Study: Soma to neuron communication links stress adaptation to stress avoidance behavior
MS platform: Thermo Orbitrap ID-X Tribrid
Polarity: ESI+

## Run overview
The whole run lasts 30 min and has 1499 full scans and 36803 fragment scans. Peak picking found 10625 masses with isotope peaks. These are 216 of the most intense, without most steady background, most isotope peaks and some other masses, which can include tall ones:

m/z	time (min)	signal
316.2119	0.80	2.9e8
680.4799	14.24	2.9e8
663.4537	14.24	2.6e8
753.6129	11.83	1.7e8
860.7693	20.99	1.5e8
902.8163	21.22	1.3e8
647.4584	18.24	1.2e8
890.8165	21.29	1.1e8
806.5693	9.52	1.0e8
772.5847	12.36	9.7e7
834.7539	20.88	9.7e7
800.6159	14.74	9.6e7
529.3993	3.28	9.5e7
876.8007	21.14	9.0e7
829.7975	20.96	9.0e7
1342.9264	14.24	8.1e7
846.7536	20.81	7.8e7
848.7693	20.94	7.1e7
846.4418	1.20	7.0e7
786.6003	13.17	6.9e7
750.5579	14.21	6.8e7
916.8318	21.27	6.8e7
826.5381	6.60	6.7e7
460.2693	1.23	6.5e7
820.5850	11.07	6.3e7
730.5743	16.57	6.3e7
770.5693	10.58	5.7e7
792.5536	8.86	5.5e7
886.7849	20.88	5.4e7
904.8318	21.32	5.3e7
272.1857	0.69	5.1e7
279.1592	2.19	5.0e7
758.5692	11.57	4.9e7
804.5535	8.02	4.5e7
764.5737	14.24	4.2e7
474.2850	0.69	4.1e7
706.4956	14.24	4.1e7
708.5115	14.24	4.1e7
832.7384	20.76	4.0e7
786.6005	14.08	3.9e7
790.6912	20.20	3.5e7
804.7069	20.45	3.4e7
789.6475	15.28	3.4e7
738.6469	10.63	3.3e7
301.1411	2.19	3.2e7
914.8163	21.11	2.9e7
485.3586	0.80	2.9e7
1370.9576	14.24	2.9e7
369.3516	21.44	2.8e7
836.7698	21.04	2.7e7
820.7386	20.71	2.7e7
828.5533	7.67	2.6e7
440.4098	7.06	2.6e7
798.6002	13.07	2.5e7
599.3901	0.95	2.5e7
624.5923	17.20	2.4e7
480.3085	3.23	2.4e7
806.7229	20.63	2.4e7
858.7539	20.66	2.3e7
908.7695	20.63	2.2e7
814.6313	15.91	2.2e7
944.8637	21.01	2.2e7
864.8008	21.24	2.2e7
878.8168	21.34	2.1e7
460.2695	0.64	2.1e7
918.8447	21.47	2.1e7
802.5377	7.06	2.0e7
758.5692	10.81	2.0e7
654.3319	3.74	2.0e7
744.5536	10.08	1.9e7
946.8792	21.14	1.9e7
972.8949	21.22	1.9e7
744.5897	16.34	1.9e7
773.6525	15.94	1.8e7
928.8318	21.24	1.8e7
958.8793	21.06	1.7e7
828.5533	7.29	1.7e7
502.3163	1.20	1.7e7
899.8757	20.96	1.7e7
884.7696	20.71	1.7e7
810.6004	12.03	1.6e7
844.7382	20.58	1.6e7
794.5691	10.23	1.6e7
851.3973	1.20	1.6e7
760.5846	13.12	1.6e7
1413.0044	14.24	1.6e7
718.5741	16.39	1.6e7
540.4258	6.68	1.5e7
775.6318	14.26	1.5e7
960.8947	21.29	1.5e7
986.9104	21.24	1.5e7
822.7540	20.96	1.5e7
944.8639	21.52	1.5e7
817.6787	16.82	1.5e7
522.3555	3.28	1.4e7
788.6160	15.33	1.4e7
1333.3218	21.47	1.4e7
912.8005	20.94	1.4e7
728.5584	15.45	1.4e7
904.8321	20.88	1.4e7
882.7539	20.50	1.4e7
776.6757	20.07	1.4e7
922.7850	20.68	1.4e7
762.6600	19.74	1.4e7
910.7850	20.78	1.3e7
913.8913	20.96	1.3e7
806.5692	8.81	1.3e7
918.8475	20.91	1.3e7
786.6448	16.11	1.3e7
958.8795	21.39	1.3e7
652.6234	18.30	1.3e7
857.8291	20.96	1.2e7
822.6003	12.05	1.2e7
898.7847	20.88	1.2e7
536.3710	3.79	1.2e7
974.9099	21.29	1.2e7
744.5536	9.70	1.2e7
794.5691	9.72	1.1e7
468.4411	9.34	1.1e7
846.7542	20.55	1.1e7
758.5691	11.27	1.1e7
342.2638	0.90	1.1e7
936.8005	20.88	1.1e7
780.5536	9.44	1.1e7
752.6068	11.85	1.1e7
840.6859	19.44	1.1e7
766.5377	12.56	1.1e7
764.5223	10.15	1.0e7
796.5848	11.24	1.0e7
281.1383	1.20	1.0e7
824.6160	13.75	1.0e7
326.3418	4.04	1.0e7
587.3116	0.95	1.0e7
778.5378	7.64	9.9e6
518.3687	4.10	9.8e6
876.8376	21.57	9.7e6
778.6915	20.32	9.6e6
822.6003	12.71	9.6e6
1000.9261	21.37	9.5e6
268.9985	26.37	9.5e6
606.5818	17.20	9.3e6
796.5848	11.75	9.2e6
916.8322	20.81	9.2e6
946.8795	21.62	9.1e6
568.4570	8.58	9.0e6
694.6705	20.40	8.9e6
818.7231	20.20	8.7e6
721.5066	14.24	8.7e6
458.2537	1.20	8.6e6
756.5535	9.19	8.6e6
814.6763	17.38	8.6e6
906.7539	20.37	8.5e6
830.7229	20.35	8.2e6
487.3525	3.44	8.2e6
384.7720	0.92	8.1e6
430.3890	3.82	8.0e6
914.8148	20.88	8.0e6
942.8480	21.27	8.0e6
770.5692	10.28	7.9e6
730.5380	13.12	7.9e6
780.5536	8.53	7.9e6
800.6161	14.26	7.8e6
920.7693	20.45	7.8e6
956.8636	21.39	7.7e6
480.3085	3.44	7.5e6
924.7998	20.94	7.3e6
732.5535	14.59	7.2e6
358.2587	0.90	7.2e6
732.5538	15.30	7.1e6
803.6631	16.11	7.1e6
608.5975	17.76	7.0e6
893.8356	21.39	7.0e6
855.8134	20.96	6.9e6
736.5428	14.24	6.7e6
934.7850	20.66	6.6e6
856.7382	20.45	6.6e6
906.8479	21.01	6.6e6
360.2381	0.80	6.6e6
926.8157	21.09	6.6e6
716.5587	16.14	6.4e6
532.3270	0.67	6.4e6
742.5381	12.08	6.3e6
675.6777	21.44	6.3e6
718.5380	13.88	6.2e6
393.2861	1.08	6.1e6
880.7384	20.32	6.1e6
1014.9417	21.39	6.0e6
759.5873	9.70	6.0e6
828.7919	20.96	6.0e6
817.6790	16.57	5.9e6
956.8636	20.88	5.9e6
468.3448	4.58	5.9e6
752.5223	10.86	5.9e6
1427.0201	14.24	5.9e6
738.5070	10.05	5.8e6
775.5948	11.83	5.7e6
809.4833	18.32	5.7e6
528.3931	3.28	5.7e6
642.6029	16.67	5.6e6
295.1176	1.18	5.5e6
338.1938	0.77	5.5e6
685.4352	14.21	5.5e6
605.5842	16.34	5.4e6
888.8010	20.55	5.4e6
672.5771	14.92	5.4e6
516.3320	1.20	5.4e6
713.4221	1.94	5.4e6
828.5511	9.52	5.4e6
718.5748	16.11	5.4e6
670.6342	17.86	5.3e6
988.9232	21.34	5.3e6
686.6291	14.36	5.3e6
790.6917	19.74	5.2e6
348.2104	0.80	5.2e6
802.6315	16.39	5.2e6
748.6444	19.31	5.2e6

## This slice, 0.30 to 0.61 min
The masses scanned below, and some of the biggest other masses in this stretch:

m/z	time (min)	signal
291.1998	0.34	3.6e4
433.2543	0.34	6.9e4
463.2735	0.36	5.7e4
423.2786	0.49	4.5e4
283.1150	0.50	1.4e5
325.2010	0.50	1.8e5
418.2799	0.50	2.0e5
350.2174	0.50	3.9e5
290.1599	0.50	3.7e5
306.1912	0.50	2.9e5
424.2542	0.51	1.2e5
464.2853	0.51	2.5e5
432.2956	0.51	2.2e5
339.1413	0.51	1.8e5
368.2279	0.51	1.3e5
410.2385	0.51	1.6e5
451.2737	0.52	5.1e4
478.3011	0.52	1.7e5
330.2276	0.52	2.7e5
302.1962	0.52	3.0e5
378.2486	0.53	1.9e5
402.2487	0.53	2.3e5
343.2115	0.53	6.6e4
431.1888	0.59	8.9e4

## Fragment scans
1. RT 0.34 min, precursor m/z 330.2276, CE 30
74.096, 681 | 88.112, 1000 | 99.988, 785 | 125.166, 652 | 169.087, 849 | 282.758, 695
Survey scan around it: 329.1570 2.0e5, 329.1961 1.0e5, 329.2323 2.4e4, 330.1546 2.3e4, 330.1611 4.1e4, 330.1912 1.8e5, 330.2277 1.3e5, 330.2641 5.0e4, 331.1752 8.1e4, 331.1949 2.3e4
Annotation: Tentative composition C17H32NO5+. This scan alone may not settle the call. The spectrum may be mixed.

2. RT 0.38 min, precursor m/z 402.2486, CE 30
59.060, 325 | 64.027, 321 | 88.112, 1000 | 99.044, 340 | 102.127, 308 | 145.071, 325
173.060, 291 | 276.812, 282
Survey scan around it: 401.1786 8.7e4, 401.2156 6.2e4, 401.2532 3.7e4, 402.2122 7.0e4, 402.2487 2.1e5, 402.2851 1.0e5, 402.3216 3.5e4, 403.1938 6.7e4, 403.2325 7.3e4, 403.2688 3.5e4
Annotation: Tentative composition C20H36NO7+. This ion alone may not settle the call. Estimated probability 0.84. The spectrum may be mixed.
Fragment ions: 173.060 C11H9O2+; 102.127 C6H16N+; 99.044 C5H7O2+; 88.112 C5H14N+

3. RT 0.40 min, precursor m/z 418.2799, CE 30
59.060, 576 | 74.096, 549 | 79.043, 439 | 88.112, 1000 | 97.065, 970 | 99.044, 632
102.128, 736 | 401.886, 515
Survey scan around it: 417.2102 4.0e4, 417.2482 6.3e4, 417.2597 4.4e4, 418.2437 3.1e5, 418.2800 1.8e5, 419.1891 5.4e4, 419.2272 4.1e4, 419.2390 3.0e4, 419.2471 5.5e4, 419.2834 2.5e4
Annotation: Tentative composition C21H40NO7+. This scan alone may not settle the call. Estimated probability 0.85. The spectrum may be mixed.
Fragment ions: 102.128 C6H16N+; 99.044 C5H7O2+; 97.065 C6H9O+; 88.112 C5H14N+; 74.096 C4H12N+

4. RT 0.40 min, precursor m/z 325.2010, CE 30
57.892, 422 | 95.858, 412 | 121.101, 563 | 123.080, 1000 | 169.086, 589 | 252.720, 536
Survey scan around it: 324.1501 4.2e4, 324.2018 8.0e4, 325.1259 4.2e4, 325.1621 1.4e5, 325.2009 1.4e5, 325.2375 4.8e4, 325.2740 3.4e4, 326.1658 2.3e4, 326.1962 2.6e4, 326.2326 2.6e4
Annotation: Tentative composition C18H29O5+. This scan alone may not settle the call. Estimated probability 0.71. The spectrum may be mixed.
Fragment ions: 169.086 C9H13O3+; 123.080 C8H11O+; 121.101 C9H13+

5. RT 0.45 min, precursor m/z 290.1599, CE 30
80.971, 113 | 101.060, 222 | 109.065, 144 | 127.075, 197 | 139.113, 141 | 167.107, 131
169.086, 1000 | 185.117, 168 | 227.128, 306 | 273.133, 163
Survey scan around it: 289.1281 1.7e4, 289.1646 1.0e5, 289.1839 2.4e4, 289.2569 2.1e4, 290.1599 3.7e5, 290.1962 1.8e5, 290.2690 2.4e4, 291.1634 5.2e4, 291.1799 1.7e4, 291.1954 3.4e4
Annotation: Composition C13H24NO6+; not identified further. Estimated probability 0.99.
Fragment ions: 273.133 C13H21O6+; 227.128 C12H19O4+; 185.117 C10H17O3+; 169.086 C9H13O3+; 167.107 C10H15O2+; 127.075 C7H11O2+; 109.065 C7H9O+; 101.060 C5H9O2+

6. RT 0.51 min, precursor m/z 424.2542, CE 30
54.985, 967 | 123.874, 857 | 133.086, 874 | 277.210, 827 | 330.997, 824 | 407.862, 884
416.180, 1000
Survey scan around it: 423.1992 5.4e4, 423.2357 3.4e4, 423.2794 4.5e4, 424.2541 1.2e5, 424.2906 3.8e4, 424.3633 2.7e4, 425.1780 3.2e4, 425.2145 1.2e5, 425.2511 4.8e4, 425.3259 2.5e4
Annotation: Tentative composition C19H38NO9+. This ion alone may not settle the call. Some main peaks are unassigned, so the spectrum may be mixed.

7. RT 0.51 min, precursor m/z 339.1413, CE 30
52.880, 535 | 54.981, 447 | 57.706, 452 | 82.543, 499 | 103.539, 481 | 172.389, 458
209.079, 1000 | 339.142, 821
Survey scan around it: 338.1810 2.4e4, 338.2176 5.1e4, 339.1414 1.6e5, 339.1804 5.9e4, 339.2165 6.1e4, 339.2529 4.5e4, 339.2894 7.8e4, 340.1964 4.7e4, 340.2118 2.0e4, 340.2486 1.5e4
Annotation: Composition C15H24NaO7+; not identified further. This ion alone may not settle the call. Some main peaks are unassigned, so the spectrum may be mixed. The spectrum may be mixed.

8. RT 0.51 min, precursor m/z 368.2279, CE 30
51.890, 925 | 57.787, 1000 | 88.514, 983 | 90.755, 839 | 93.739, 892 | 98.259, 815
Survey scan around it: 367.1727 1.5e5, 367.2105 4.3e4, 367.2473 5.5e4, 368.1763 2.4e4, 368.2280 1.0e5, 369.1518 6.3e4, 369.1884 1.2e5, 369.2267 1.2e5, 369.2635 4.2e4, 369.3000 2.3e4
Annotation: Composition C16H34NO8+; not identified further. This ion alone may not settle the call. Some main peaks are unassigned, so the spectrum may be mixed.

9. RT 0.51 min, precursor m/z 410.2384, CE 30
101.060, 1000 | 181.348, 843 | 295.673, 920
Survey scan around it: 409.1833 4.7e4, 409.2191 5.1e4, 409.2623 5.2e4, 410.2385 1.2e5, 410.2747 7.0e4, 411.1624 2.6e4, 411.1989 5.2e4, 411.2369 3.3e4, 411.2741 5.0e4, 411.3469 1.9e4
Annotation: Composition C18H36NO9+; not identified further. This ion alone may not settle the call. Some main peaks are unassigned, so the spectrum may be mixed. The spectrum may be mixed.

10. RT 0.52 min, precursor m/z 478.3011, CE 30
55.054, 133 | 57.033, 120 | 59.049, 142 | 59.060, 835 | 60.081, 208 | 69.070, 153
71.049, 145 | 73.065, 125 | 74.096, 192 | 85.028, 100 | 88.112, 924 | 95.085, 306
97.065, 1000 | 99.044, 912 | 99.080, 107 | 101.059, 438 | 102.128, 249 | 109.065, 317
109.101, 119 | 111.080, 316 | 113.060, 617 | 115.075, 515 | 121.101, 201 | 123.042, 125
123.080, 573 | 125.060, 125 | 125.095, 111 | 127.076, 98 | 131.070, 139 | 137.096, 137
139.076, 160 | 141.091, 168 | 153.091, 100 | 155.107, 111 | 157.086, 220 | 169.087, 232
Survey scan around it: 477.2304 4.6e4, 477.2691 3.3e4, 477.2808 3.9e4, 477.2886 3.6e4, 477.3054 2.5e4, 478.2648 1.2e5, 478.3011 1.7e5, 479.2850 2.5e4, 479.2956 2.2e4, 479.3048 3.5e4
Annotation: Tentative composition C23H44NO9+. This spectrum alone may not be enough to confirm it. Estimated probability 0.63.
Fragment ions: 169.087 C9H13O3+; 157.086 C8H13O3+; 155.107 C9H15O2+; 153.091 C9H13O2+; 141.091 C8H13O2+; 139.076 C8H11O2+; 137.096 C9H13O+; 131.070 C6H11O3+; 127.076 C7H11O2+; 125.095 C8H13O+; 125.060 C7H9O2+; 123.080 C8H11O+; 121.101 C9H13+; 115.075 C6H11O2+; 113.060 C6H9O2+; 111.080 C7H11O+; 109.101 C8H13+; 109.065 C7H9O+; 101.059 C5H9O2+; 99.080 C6H11O+; 99.044 C5H7O2+; 97.065 C6H9O+; 95.085 C7H11+; 85.028 C4H5O2+; 73.065 C4H9O+; 71.049 C4H7O+; 69.070 C5H9+; 59.049 C3H7O+; 57.033 C3H5O+; 55.054 C4H7+

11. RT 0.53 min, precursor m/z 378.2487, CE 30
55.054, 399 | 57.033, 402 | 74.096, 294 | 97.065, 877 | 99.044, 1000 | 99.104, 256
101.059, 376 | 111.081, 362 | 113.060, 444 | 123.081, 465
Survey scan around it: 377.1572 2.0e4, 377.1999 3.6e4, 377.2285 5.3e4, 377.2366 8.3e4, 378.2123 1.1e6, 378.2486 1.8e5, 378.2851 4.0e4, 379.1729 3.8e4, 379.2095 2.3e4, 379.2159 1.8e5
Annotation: Composition C18H36NO7+; not identified further. Estimated probability 0.98.
Fragment ions: 123.081 C8H11O+; 113.060 C6H9O2+; 111.081 C7H11O+; 101.059 C5H9O2+; 99.044 C5H7O2+; 97.065 C6H9O+; 57.033 C3H5O+; 55.054 C4H7+

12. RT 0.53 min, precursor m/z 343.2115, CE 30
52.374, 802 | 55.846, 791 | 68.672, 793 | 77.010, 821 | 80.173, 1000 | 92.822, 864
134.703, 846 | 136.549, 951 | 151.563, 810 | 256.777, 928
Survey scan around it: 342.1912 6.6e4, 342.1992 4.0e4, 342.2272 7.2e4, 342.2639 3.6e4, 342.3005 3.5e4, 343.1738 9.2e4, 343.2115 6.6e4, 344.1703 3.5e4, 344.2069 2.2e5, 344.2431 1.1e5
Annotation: Tentative composition C18H31O6+. This scan alone may not settle the call. Some main peaks are unassigned, so the spectrum may be mixed. The spectrum may be mixed.

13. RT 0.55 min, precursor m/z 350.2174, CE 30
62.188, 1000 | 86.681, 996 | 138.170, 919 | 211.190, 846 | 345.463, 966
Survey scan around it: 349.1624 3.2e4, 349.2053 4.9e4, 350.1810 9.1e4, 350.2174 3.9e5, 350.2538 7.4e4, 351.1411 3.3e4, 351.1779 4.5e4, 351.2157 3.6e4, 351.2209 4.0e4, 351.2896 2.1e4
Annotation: Composition C16H32NO7+; not identified further. This scan alone may not settle the call. Some main peaks are unassigned, so the spectrum may be mixed.

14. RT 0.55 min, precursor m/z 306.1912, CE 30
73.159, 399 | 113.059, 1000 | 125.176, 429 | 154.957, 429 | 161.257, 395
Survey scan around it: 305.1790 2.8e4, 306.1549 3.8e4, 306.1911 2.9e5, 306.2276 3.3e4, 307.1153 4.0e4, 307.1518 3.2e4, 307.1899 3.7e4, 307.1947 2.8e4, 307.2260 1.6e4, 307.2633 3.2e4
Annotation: Composition C14H28NO6+; not identified further. This scan alone may not settle the call. Some main peaks are unassigned, so the spectrum may be mixed.

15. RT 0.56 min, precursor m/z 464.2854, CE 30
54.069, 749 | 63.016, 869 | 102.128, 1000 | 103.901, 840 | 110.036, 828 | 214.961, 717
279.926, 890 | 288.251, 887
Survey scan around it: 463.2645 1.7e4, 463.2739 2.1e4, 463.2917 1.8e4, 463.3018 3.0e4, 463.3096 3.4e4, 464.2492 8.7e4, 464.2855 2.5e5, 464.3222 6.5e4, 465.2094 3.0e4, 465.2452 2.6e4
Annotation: Tentative composition C22H42NO9+. This scan alone may not settle the call. Some main peaks are unassigned, so the spectrum may be mixed.

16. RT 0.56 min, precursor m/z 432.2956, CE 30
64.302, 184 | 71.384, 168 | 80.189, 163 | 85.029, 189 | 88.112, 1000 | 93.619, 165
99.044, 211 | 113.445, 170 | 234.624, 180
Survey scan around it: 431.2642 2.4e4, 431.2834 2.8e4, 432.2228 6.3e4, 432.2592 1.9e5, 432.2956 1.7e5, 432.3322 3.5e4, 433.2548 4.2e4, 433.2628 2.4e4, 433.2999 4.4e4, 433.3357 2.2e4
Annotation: Tentative composition C22H42NO7+. This scan alone may not settle the call. Estimated probability 0.77. The spectrum may be mixed.
Fragment ions: 99.044 C5H7O2+; 88.112 C5H14N+; 85.029 C4H5O2+

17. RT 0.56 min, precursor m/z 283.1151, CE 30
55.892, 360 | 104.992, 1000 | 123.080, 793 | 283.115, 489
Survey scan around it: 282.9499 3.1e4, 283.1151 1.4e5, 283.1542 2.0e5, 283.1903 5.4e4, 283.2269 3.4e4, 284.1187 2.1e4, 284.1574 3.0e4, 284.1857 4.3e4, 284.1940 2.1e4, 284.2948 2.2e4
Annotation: Composition C12H20NaO6+; not identified further. This ion alone may not settle the call. The spectrum may be mixed.

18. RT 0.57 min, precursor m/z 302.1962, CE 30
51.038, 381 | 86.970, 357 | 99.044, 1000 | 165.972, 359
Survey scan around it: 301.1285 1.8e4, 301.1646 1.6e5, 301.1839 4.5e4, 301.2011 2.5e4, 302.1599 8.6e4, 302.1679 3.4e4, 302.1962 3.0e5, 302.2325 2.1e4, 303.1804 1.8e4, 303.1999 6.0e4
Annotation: Tentative composition C15H28NO5+. Some main peaks are unassigned, so the spectrum may be mixed.

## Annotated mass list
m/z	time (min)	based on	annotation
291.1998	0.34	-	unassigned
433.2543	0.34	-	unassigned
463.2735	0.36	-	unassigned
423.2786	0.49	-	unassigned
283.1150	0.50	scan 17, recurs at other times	probably C12H20NaO6+ (the spectrum may be mixed) (perhaps background, or a peak's tail)
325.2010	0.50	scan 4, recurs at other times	tentatively C18H29O5+ (the spectrum may be mixed) (perhaps background, or a peak's tail)
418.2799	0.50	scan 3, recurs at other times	tentatively C21H40NO7+ (the spectrum may be mixed) (perhaps background, or a peak's tail)
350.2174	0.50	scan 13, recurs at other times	probably C16H32NO7+ (the spectrum may be mixed) (perhaps background, or a peak's tail)
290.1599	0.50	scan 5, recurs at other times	C13H24NO6+ (perhaps background, or a peak's tail)
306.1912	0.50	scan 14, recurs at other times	probably C14H28NO6+ (the spectrum may be mixed) (perhaps background, or a peak's tail)
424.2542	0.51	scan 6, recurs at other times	tentatively C19H38NO9+ (the spectrum may be mixed) (perhaps background, or a peak's tail)
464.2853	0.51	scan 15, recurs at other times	tentatively C22H42NO9+ (the spectrum may be mixed) (perhaps background, or a peak's tail)
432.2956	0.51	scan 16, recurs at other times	tentatively C22H42NO7+ (the spectrum may be mixed) (perhaps background, or a peak's tail)
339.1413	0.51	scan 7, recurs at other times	probably C15H24NaO7+ (the spectrum may be mixed) (perhaps background, or a peak's tail)
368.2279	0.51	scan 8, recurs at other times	probably C16H34NO8+ (the spectrum may be mixed) (perhaps background, or a peak's tail)
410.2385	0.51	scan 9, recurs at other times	probably C18H36NO9+ (the spectrum may be mixed) (perhaps background, or a peak's tail)
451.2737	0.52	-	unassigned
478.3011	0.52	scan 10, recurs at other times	tentatively C23H44NO9+ (perhaps background, or a peak's tail)
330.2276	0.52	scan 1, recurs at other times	tentatively C17H32NO5+ (the spectrum may be mixed) (perhaps background, or a peak's tail)
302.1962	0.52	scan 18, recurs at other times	tentatively C15H28NO5+ (the spectrum may be mixed) (perhaps background, or a peak's tail)
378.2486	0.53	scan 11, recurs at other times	C18H36NO7+ (perhaps background, or a peak's tail)
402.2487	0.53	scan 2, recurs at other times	tentatively C20H36NO7+ (the spectrum may be mixed) (perhaps background, or a peak's tail)
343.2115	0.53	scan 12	tentatively C18H31O6+ (the spectrum may be mixed)
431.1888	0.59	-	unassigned